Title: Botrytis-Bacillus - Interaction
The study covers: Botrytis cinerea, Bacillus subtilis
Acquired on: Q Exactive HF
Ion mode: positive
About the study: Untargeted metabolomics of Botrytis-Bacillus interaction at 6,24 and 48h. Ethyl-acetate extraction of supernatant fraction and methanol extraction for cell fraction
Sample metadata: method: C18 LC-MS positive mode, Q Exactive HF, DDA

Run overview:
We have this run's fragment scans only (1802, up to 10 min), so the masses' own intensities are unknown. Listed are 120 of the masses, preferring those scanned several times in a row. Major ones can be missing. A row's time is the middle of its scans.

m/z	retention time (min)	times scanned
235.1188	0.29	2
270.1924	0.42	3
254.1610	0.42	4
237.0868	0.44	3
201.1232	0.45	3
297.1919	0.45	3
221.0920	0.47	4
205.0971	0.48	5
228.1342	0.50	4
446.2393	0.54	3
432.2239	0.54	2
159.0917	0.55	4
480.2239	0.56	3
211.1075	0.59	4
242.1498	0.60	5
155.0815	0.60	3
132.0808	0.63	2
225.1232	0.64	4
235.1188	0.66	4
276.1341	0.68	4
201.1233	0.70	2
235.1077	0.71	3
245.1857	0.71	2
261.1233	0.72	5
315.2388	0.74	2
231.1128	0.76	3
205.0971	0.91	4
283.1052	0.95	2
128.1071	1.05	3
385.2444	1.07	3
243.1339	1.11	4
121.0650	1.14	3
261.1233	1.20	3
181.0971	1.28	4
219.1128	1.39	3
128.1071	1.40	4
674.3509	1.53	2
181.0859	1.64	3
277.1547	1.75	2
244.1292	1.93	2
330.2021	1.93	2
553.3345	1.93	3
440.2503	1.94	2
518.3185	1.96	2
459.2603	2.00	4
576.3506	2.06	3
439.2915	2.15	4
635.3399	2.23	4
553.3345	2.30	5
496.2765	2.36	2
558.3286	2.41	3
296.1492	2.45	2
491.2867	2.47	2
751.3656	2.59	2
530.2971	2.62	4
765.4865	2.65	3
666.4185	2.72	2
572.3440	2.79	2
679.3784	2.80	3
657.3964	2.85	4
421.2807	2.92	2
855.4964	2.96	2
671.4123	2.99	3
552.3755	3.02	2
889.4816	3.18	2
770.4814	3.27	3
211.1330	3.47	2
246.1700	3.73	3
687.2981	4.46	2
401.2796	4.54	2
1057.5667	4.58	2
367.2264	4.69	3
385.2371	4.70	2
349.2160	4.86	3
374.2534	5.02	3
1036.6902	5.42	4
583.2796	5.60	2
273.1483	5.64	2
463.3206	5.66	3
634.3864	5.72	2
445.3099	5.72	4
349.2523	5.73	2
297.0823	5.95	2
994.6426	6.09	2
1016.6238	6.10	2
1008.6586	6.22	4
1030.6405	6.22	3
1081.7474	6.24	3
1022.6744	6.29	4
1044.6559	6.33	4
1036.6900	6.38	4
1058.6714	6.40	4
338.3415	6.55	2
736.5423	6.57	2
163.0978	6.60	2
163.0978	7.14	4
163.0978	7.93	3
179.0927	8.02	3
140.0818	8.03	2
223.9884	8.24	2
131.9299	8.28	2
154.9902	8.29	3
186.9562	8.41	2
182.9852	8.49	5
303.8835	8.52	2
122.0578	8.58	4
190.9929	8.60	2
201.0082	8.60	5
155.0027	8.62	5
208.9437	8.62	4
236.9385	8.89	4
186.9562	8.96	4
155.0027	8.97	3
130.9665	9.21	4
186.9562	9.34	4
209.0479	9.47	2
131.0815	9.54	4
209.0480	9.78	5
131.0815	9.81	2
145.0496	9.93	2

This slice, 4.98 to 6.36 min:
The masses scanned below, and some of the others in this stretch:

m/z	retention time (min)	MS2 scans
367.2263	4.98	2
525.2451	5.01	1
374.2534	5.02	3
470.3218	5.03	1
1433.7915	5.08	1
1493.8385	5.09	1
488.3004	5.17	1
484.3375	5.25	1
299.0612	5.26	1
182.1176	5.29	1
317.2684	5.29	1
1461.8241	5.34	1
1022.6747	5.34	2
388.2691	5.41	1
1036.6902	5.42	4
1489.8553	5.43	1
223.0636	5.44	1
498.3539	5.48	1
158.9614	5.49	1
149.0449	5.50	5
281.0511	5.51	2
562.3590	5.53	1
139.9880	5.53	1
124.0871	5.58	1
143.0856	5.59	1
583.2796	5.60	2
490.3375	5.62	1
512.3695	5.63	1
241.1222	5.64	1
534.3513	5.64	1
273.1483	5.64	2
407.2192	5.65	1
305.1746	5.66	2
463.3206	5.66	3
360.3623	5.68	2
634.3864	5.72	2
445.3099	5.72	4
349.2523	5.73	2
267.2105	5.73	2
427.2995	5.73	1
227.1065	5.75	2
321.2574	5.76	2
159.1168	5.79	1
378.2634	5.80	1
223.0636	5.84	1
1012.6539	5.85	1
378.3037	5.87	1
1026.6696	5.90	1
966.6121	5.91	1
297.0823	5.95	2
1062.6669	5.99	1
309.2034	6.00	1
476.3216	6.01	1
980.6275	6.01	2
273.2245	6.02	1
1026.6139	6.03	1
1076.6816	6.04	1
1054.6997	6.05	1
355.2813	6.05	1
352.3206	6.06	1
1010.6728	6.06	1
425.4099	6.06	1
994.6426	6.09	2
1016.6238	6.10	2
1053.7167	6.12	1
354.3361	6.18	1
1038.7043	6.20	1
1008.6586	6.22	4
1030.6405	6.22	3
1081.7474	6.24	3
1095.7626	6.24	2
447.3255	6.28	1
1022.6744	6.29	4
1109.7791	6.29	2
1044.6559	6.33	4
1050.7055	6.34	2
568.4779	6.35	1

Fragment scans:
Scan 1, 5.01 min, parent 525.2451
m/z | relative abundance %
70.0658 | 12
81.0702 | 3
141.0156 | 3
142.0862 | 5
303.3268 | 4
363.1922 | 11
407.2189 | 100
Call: Mass differences fit C6H10O5 to 363.1922. Fragments with one fitting formula: 142.0862 C7H12NO2+. Candidate ion formulas, none certain: C26H41N2O5S2+ 0.09. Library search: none.

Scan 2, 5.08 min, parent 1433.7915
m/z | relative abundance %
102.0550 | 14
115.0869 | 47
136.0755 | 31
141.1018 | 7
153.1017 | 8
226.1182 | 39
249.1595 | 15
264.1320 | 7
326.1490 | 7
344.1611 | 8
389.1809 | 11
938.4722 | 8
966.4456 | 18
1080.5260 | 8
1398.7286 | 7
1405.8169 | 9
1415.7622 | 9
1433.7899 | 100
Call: Tentative composition C71H109N12O19+.
Peak formulas, by exact mass: m/z 1433.7899 C71H109N12O19+ precursor; m/z 1415.7622 C71H105N11O19+•; m/z 344.1611 C18H22N3O4+; m/z 326.1490 C16H18N6O2+•; m/z 264.1320 C9H14N9O+; m/z 249.1595 C14H21N2O2+; m/z 226.1182 C10H16N3O3+; m/z 153.1017 C8H13N2O+; m/z 141.1018 C7H13N2O+; m/z 136.0755 C8H10NO+; m/z 115.0869 C5H11N2O+; m/z 102.0550 C4H8NO2+

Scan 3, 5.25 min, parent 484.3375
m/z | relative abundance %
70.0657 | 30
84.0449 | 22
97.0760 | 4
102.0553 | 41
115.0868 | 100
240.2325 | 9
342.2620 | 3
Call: Tentative composition C25H46N3O6+.
Peak formulas, by exact mass: m/z 240.2325 C15H30NO+; m/z 115.0868 C5H11N2O+; m/z 102.0553 C4H8NO2+; m/z 84.0449 C4H6NO+; m/z 70.0657 C4H8N+

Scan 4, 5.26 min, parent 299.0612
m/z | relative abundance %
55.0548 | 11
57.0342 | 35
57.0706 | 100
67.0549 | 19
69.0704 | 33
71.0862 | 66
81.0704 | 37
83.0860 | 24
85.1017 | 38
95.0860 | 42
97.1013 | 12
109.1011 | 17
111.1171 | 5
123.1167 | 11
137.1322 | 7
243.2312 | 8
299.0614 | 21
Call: Fragments with one fitting formula: 97.1013 C7H13+, 95.0860 C7H11+, 85.1017 C6H13+, 83.0860 C6H11+, 81.0704 C6H9+, 69.0704 C5H9+. Formula: undetermined. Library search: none.

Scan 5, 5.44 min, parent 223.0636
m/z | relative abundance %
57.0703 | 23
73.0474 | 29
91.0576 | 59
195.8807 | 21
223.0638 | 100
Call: Likely metal adduct ion. A better scan would help confirm this.

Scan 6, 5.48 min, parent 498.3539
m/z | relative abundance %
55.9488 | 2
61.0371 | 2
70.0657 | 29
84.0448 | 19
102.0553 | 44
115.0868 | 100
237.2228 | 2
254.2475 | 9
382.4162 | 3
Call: Tentative composition C26H48N3O6+.
Peak formulas, by exact mass: m/z 254.2475 C16H32NO+; m/z 115.0868 C5H11N2O+; m/z 102.0553 C4H8NO2+; m/z 84.0448 C4H6NO+; m/z 70.0657 C4H8N+

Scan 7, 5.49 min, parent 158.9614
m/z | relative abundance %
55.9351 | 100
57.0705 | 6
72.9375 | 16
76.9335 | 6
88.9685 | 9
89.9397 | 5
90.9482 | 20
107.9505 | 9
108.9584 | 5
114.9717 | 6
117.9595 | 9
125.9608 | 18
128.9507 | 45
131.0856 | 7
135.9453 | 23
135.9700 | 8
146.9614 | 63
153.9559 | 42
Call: Likely salt cluster ion.

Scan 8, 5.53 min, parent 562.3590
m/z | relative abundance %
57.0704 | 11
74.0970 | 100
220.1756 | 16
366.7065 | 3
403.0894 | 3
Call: Fragments with one fitting formula: 74.0970 C4H12N+, 57.0704 C4H9+. Formula: undetermined. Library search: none.

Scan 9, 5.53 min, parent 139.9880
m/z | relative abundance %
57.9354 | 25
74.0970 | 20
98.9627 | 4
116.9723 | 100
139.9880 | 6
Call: Likely inorganic or metal-containing ion.

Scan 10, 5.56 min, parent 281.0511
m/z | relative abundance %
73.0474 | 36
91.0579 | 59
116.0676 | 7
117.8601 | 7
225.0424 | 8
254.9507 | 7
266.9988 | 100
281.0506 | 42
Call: Likely siloxane background ion.

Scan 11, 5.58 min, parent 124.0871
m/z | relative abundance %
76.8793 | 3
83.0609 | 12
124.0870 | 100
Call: Composition C6H10N3+; not identified further. A better scan would help confirm this.
Peak formulas, by exact mass: m/z 124.0870 C6H10N3+ precursor; m/z 83.0609 C4H7N2+

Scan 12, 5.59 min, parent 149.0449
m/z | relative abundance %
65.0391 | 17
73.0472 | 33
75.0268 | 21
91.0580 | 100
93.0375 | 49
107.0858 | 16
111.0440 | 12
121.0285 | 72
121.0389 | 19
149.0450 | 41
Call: Fragments with one fitting formula: 111.0440 C6H7O2+. Formula: undetermined. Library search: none.

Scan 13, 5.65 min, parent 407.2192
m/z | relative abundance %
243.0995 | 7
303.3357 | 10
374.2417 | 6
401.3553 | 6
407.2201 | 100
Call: Tentative composition C24H32NaO4+.

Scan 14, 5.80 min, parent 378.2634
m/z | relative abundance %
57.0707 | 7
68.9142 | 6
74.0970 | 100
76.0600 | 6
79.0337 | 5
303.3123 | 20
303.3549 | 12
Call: Composition C22H36NO4+; not identified further. A better scan would help confirm this.
Possible structures for C22H35NO4 [M+H]+ (probability): p-nitrophenyl palmitate, CCCCCCCCCCCCCCCC(=O)Oc1ccc([N+](=O)[O-])cc1 0.07; pentadecyl 4-nitrobenzoate, CCCCCCCCCCCCCCCOC(=O)c1ccc([N+](=O)[O-])cc1 0.03; other 0.90
Peak formulas, by exact mass: m/z 74.0970 C4H12N+; m/z 57.0707 C4H9+

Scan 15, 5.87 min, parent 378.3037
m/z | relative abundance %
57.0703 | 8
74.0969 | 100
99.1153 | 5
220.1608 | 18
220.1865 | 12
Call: Fragments with one fitting formula: 74.0969 C4H12N+, 57.0703 C4H9+. Candidate ion formulas, none certain: C20H44NO3S+ 0.13. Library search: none.

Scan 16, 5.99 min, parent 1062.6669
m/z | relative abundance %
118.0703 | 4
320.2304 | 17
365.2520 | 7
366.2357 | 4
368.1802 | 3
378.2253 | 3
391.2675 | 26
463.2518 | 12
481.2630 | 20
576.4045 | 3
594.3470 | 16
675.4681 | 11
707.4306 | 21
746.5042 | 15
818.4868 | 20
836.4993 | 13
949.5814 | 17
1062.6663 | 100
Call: [M+Na]+ of C52H93N7O14; a weak lead is CC(C)CCCCCCCCC(O)CC(=O)NC(CCC(=O)O)C(=O)NC(CC(C)C)C(=O)NC(CC(C)C)C(=O)NC(C(=O)NC(CC(=O)O)C(=O)NC(CC(C)C)C(=O)NC(CC(C)C)C(=O)O)C(C)C or something close to it.

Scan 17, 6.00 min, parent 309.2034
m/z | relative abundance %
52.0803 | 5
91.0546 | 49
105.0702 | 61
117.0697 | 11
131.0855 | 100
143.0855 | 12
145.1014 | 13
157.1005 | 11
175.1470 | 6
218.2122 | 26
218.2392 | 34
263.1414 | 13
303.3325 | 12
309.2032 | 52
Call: Ion C16H30NaO4+, likely [M+Na]+ of C16H30O4; structure open. A better scan would help confirm this.
Peak formulas, by exact mass: m/z 309.2032 C16H30NaO4+ precursor; m/z 157.1005 C12H13+; m/z 145.1014 C11H13+; m/z 143.0855 C11H11+; m/z 131.0855 C10H11+; m/z 117.0697 C9H9+; m/z 105.0702 C8H9+; m/z 91.0546 C7H7+

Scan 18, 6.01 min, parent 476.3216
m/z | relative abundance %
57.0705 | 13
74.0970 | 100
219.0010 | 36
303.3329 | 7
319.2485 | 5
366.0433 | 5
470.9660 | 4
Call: Fragments with one fitting formula: 74.0970 C4H12N+, 57.0705 C4H9+. Formula: undetermined. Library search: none.

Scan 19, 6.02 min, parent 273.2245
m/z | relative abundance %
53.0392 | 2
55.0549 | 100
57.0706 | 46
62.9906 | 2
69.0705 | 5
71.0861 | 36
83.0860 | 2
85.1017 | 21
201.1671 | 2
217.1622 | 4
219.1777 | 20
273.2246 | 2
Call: Ion C16H33OS+, likely [M+H]+ of C16H32OS; structure open.
Peak formulas, by exact mass: m/z 273.2246 C16H33OS+ precursor; m/z 219.1777 C12H27OS+; m/z 217.1622 C12H25OS+; m/z 85.1017 C6H13+; m/z 71.0861 C5H11+; m/z 69.0705 C5H9+; m/z 57.0706 C4H9+; m/z 55.0549 C4H7+

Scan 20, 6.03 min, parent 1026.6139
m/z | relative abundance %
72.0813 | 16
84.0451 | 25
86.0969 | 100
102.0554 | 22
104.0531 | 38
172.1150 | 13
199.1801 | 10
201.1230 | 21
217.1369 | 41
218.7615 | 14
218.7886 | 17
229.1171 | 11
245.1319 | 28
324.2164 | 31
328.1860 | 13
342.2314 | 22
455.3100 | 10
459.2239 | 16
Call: Ion C50H88N7O13S+, likely [M+H]+ of C50H87N7O13S; structure open.
Peak formulas, by exact mass: m/z 455.3100 C28H43N2OS+; m/z 342.2314 C21H30N2O2+•; m/z 229.1171 C8H15N5O3+•; m/z 217.1369 C10H21N2OS+; m/z 201.1230 C9H17N2O3+; m/z 199.1801 C11H23N2O+; m/z 172.1150 C9H18NS+; m/z 104.0531 C4H10NS+; m/z 102.0554 C4H8NO2+; m/z 86.0969 C5H12N+; m/z 84.0451 C4H6NO+; m/z 72.0813 C4H10N+

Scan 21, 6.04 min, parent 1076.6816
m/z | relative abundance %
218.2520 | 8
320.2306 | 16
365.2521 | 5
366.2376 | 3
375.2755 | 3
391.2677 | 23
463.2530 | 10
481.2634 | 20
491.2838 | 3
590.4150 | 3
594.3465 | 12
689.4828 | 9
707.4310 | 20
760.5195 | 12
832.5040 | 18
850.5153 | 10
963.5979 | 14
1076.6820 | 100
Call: Ion C53H95N7NaO14+, likely [M+Na]+ of C53H95N7O14; structure open. Likely class: Carboxylic acids and derivatives.
Possible structures for C53H95N7O14 [M+Na]+ (probability): CC(C)CCCCCCCCCC(O)CC(=O)NC(CCC(=O)O)C(=O)NC(CC(C)C)C(=O)NC(CC(C)C)C(=O)NC(C(=O)NC(CC(=O)O)C(=O)NC(CC(C)C)C(=O)NC(CC(C)C)C(=O)O)C(C)C 0.14; CCC(C)CCCCCCCCC(O)CC(=O)NC(CCC(=O)O)C(=O)NC(CC(C)C)C(=O)NC(CC(C)C)C(=O)NC(C(=O)NC(CC(=O)O)C(=O)NC(CC(C)C)C(=O)NC(CC(C)C)C(=O)O)C(C)C 0.13; Gageostatin B, CCC(C)CC(C)CCCCCC(O)CC(=O)NC(CCC(=O)O)C(=O)NC(CC(C)C)C(=O)NC(CC(C)C)C(=O)NC(C(=O)NC(CC(=O)O)C(=O)NC(CC(C)C)C(=O)NC(CC(C)C)C(=O)O)C(C)C 0.03; other 0.70
Peak formulas, by exact mass: m/z 1076.6820 C53H95N7NaO14+ precursor; m/z 963.5979 C47H84N6NaO13+

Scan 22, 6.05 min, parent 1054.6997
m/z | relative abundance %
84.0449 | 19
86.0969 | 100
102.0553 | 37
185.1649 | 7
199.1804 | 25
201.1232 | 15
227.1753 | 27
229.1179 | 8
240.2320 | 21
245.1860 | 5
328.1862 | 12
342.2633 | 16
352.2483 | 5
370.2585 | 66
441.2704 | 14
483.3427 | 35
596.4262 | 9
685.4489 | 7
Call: Comes out with scan 21, and together they fit one molecule, C53H95N7O14, as [M+Na]+ there and [M+H]+ here. [M+H]+ of C53H95N7O14; a weak lead is CCC(C)CCCCCCCCC(O)CC(=O)NC(CCC(=O)O)C(=O)NC(CC(C)C)C(=O)NC(CC(C)C)C(=O)NC(C(=O)NC(CC(=O)O)C(=O)NC(CC(C)C)C(=O)NC(CC(C)C)C(=O)O)C(C)C or something close to it.
Possible structures for C53H95N7O14 [M+H]+ (probability): CCC(C)CCCCCCCCC(O)CC(=O)NC(CCC(=O)O)C(=O)NC(CC(C)C)C(=O)NC(CC(C)C)C(=O)NC(C(=O)NC(CC(=O)O)C(=O)NC(CC(C)C)C(=O)NC(CC(C)C)C(=O)O)C(C)C 0.19; CC(C)CCCCCCCCCC(O)CC(=O)NC(CCC(=O)O)C(=O)NC(CC(C)C)C(=O)NC(CC(C)C)C(=O)NC(C(=O)NC(CC(=O)O)C(=O)NC(CC(C)C)C(=O)NC(CC(C)C)C(=O)O)C(C)C 0.12; Gageostatin B, CCC(C)CC(C)CCCCCC(O)CC(=O)NC(CCC(=O)O)C(=O)NC(CC(C)C)C(=O)NC(CC(C)C)C(=O)NC(C(=O)NC(CC(=O)O)C(=O)NC(CC(C)C)C(=O)NC(CC(C)C)C(=O)O)C(C)C 0.05; other 0.64
Peak formulas, by exact mass: m/z 483.3427 C26H47N2O6+; m/z 370.2585 C20H36NO5+; m/z 352.2483 C20H34NO4+; m/z 245.1860 C12H25N2O3+; m/z 240.2320 C15H30NO+; m/z 229.1179 C10H17N2O4+; m/z 227.1753 C12H23N2O2+; m/z 201.1232 C9H17N2O3+; m/z 199.1804 C11H23N2O+; m/z 185.1649 C10H21N2O+; m/z 102.0553 C4H8NO2+; m/z 86.0969 C5H12N+; m/z 84.0449 C4H6NO+

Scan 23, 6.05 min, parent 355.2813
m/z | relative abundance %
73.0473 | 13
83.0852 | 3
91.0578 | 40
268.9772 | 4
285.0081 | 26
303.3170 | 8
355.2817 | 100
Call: Likely siloxane background ion.

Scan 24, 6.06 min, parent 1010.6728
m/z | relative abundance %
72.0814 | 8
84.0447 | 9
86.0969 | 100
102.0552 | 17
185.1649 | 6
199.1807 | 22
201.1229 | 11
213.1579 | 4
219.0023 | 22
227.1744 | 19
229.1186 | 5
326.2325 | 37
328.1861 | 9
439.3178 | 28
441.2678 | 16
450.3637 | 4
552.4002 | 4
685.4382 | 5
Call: C51H92N7O13+ fits the precursor's mass; [M+H]+ of C51H91N7O13. Structure not assigned.
Peak formulas, by exact mass: m/z 685.4382 C34H61N4O10+; m/z 441.2678 C16H37N6O8+; m/z 326.2325 C18H32NO4+; m/z 229.1186 C10H17N2O4+; m/z 201.1229 C9H17N2O3+; m/z 199.1807 C11H23N2O+; m/z 185.1649 C10H21N2O+; m/z 102.0552 C4H8NO2+; m/z 86.0969 C5H12N+; m/z 84.0447 C4H6NO+; m/z 72.0814 C4H10N+

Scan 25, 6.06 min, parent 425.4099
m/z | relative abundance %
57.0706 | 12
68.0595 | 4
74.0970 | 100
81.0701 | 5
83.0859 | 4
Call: Composition C26H53N2O2+; not identified further. This ion alone may not settle the call.
Peak formulas, by exact mass: m/z 81.0701 C6H9+; m/z 74.0970 C4H12N+; m/z 57.0706 C4H9+

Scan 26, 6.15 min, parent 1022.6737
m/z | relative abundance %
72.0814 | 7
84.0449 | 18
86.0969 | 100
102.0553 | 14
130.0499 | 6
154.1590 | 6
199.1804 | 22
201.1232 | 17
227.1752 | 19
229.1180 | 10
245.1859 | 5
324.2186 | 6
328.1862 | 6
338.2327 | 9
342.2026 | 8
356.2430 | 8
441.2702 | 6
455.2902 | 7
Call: Ion C52H92N7O13+, likely [M+H]+ of C52H91N7O13; structure open.
Peak formulas, by exact mass: m/z 455.2902 C27H39N2O4+; m/z 356.2430 C19H34NO5+; m/z 342.2026 C16H28N3O5+; m/z 338.2327 C19H32NO4+; m/z 324.2186 C19H26N5+; m/z 245.1859 C12H25N2O3+; m/z 229.1180 C10H17N2O4+; m/z 227.1752 C12H23N2O2+; m/z 201.1232 C9H17N2O3+; m/z 199.1804 C11H23N2O+; m/z 154.1590 C10H20N+; m/z 130.0499 C5H8NO3+; m/z 102.0553 C4H8NO2+; m/z 86.0969 C5H12N+; m/z 84.0449 C4H6NO+; m/z 72.0814 C4H10N+

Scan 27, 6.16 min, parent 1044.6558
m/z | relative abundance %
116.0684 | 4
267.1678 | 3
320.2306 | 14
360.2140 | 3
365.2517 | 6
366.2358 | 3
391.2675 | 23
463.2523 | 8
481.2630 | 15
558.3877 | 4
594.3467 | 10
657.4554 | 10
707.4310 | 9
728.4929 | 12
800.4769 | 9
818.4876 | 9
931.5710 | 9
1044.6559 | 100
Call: Elutes with scan 26, and the two masses fit one molecule, C52H91N7O13, as [M+H]+ there and [M+Na]+ here. C52H91N7O13, seen as [M+Na]+. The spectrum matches Surfactin B, N1C(=O)C(CCC(=O)O)NC(=O)CC(CCCCCCCCC(C)C)OC(=O)C(CC(C)C)NC(=O)C(CC(C)C)NC(=O)C(CC(=O)O)NC(=O)C(C(C)C)NC(=O)C(CC(C)C)NC(=O)C1CC(C)C (MSI level 2). The spectrum does not place double bonds or branches.
Peak formulas, by exact mass: m/z 1044.6559 C52H91N7NaO13+ precursor; m/z 931.5710 C46H80N6NaO12+; m/z 267.1678 C12H24N2NaO3+

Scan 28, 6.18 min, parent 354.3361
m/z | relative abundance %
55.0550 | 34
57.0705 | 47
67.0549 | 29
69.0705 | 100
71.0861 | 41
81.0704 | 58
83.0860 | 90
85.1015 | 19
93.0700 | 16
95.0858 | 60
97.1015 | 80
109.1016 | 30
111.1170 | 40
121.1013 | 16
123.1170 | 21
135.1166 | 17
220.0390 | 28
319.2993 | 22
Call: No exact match. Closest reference: FA 22:1 amide ([M+H]+ 338.3417), shifted by +15.9949 (+O). Formula C22H43NO2, [M+H]+. The link is tentative.
Peak formulas, by exact mass: m/z 319.2993 C22H39O+; m/z 135.1166 C10H15+; m/z 123.1170 C9H15+; m/z 121.1013 C9H13+; m/z 111.1170 C8H15+; m/z 109.1016 C8H13+; m/z 97.1015 C7H13+; m/z 95.0858 C7H11+; m/z 93.0700 C7H9+; m/z 85.1015 C6H13+; m/z 83.0860 C6H11+; m/z 81.0704 C6H9+; m/z 71.0861 C5H11+; m/z 69.0705 C5H9+; m/z 67.0549 C5H7+; m/z 57.0705 C4H9+; m/z 55.0550 C4H7+

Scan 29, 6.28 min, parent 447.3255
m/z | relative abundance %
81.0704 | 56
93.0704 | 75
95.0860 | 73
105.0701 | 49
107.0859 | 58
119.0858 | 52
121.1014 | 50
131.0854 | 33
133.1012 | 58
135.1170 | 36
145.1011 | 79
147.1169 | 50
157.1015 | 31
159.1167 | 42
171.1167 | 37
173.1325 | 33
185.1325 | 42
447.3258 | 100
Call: The ion is best explained as C31H43O2+.
Peak formulas, by exact mass: m/z 447.3258 C31H43O2+ precursor; m/z 185.1325 C14H17+; m/z 173.1325 C13H17+; m/z 171.1167 C13H15+; m/z 159.1167 C12H15+; m/z 157.1015 C12H13+; m/z 147.1169 C11H15+; m/z 145.1011 C11H13+; m/z 135.1170 C10H15+; m/z 133.1012 C10H13+; m/z 131.0854 C10H11+; m/z 121.1014 C9H13+; m/z 119.0858 C9H11+; m/z 107.0859 C8H11+; m/z 105.0701 C8H9+; m/z 95.0860 C7H11+; m/z 93.0704 C7H9+; m/z 81.0704 C6H9+

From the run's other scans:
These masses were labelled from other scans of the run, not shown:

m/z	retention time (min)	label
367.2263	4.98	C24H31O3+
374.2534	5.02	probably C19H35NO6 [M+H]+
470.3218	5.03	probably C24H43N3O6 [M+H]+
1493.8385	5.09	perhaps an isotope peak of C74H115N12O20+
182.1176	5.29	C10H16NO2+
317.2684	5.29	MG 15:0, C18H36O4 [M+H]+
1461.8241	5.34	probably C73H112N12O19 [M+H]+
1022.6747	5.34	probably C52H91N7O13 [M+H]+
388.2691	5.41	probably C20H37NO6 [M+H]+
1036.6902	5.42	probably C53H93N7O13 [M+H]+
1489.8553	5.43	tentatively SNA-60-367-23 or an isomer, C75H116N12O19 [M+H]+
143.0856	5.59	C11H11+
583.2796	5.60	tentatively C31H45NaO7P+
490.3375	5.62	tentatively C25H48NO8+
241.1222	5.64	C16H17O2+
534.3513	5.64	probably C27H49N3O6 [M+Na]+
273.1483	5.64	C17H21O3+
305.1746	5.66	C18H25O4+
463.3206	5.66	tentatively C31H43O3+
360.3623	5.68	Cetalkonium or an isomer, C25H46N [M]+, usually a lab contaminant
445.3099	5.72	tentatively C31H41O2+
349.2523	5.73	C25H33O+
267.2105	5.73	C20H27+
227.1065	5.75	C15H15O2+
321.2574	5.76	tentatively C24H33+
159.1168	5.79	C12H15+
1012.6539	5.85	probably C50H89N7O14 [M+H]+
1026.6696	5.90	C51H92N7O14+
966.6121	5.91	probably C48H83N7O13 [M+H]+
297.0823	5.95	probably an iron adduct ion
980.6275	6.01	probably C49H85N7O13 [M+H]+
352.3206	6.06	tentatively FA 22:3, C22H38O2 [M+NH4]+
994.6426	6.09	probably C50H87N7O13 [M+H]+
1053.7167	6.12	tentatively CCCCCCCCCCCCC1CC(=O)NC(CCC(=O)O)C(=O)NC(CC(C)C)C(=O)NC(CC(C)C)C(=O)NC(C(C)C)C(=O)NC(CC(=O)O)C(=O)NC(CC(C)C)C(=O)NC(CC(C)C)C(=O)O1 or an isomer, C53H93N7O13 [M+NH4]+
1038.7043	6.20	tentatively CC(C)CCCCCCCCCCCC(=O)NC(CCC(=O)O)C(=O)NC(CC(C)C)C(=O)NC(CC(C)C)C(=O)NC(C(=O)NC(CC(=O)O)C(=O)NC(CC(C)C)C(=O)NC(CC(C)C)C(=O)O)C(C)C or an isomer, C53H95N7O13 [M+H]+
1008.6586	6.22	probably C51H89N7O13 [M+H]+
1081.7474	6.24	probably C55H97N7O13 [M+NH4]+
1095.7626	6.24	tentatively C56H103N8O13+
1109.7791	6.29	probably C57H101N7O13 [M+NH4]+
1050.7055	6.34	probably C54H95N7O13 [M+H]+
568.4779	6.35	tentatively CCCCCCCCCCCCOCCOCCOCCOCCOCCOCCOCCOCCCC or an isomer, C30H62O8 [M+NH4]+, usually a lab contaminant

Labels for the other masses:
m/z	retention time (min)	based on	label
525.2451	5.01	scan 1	unassigned
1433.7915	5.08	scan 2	tentatively C71H109N12O19+
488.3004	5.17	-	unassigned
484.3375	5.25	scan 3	tentatively C25H46N3O6+
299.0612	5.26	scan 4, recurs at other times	unassigned (perhaps background, or a peak's tail)
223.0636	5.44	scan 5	probably a metal adduct ion
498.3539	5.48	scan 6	tentatively C26H48N3O6+
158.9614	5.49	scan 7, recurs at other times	probably a salt cluster ion (perhaps background, or a peak's tail)
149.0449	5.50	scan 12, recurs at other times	unassigned (perhaps background, or a peak's tail)
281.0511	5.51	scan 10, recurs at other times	probably a siloxane background ion (perhaps background, or a peak's tail)
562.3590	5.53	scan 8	unassigned
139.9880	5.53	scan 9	probably an inorganic or metal-containing ion
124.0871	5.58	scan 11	probably C6H10N3+
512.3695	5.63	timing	probably [M+H]+ of the molecule that gives 534.3513 (C27H49N3O6)
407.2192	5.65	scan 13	tentatively C24H32NaO4+
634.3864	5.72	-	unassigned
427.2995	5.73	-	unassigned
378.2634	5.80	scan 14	probably C22H36NO4+
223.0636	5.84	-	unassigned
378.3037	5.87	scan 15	unassigned
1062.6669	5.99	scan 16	tentatively CC(C)CCCCCCCCC(O)CC(=O)NC(CCC(=O)O)C(=O)NC(CC(C)C)C(=O)NC(CC(C)C)C(=O)NC(C(=O)NC(CC(=O)O)C(=O)NC(CC(C)C)C(=O)NC(CC(C)C)C(=O)O)C(C)C or an isomer, C52H93N7O14 [M+Na]+
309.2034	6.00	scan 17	probably C16H30O4 [M+Na]+
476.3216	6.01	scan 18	unassigned
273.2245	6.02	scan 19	probably C16H32OS [M+H]+
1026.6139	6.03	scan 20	probably C50H87N7O13S [M+H]+
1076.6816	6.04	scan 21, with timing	probably [M+Na]+ of the molecule that gives 1054.6997 (C53H95N7O14)
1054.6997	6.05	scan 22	tentatively CCC(C)CCCCCCCCC(O)CC(=O)NC(CCC(=O)O)C(=O)NC(CC(C)C)C(=O)NC(CC(C)C)C(=O)NC(C(=O)NC(CC(=O)O)C(=O)NC(CC(C)C)C(=O)NC(CC(C)C)C(=O)O)C(C)C or an isomer, C53H95N7O14 [M+H]+
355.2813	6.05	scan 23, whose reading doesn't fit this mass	unassigned
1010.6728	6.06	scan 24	probably C51H91N7O13 [M+H]+
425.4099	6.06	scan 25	probably C26H53N2O2+
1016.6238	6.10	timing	probably [M+Na]+ of the molecule that gives 994.6426 (C50H87N7O13)
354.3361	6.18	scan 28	probably C22H43NO2 [M+H]+
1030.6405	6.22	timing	probably [M+Na]+ of the molecule that gives 1008.6586 (C51H89N7O13)
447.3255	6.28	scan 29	C31H43O2+
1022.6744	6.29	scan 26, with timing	probably [M+H]+ of the molecule that gives 1044.6559 (putatively Surfactin B or an isomer)
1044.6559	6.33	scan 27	putatively Surfactin B or an isomer, C52H91N7O13 [M+Na]+

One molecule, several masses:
- At 5.64 min, 2 masses probably come from one molecule, C27H49N3O6: 534.3513 [M+Na]+ and 512.3695 [M+H]+.
- At 6.05 min, 2 masses probably come from one molecule, tentatively CCC(C)CCCCCCCCC(O)CC(=O)NC(CCC(=O)O)C(=O)NC(CC(C)C)C(=O)NC(CC(C)C)C(=O)NC(C(=O)NC(CC(=O)O)C(=O)NC(CC(C)C)C(=O)NC(CC(C)C)C(=O)O)C(C)C or an isomer (C53H95N7O14): 1054.6997 [M+H]+ and 1076.6816 [M+Na]+.
- At 6.09 min, 2 masses probably come from one molecule, C50H87N7O13: 994.6426 [M+H]+ and 1016.6238 [M+Na]+.
- At 6.22 min, 2 masses probably come from one molecule, C51H89N7O13: 1008.6586 [M+H]+ and 1030.6405 [M+Na]+.
- At 6.33 min, 2 masses probably come from one molecule, putatively Surfactin B or an isomer (C52H91N7O13): 1044.6559 [M+Na]+ and 1022.6744 [M+H]+.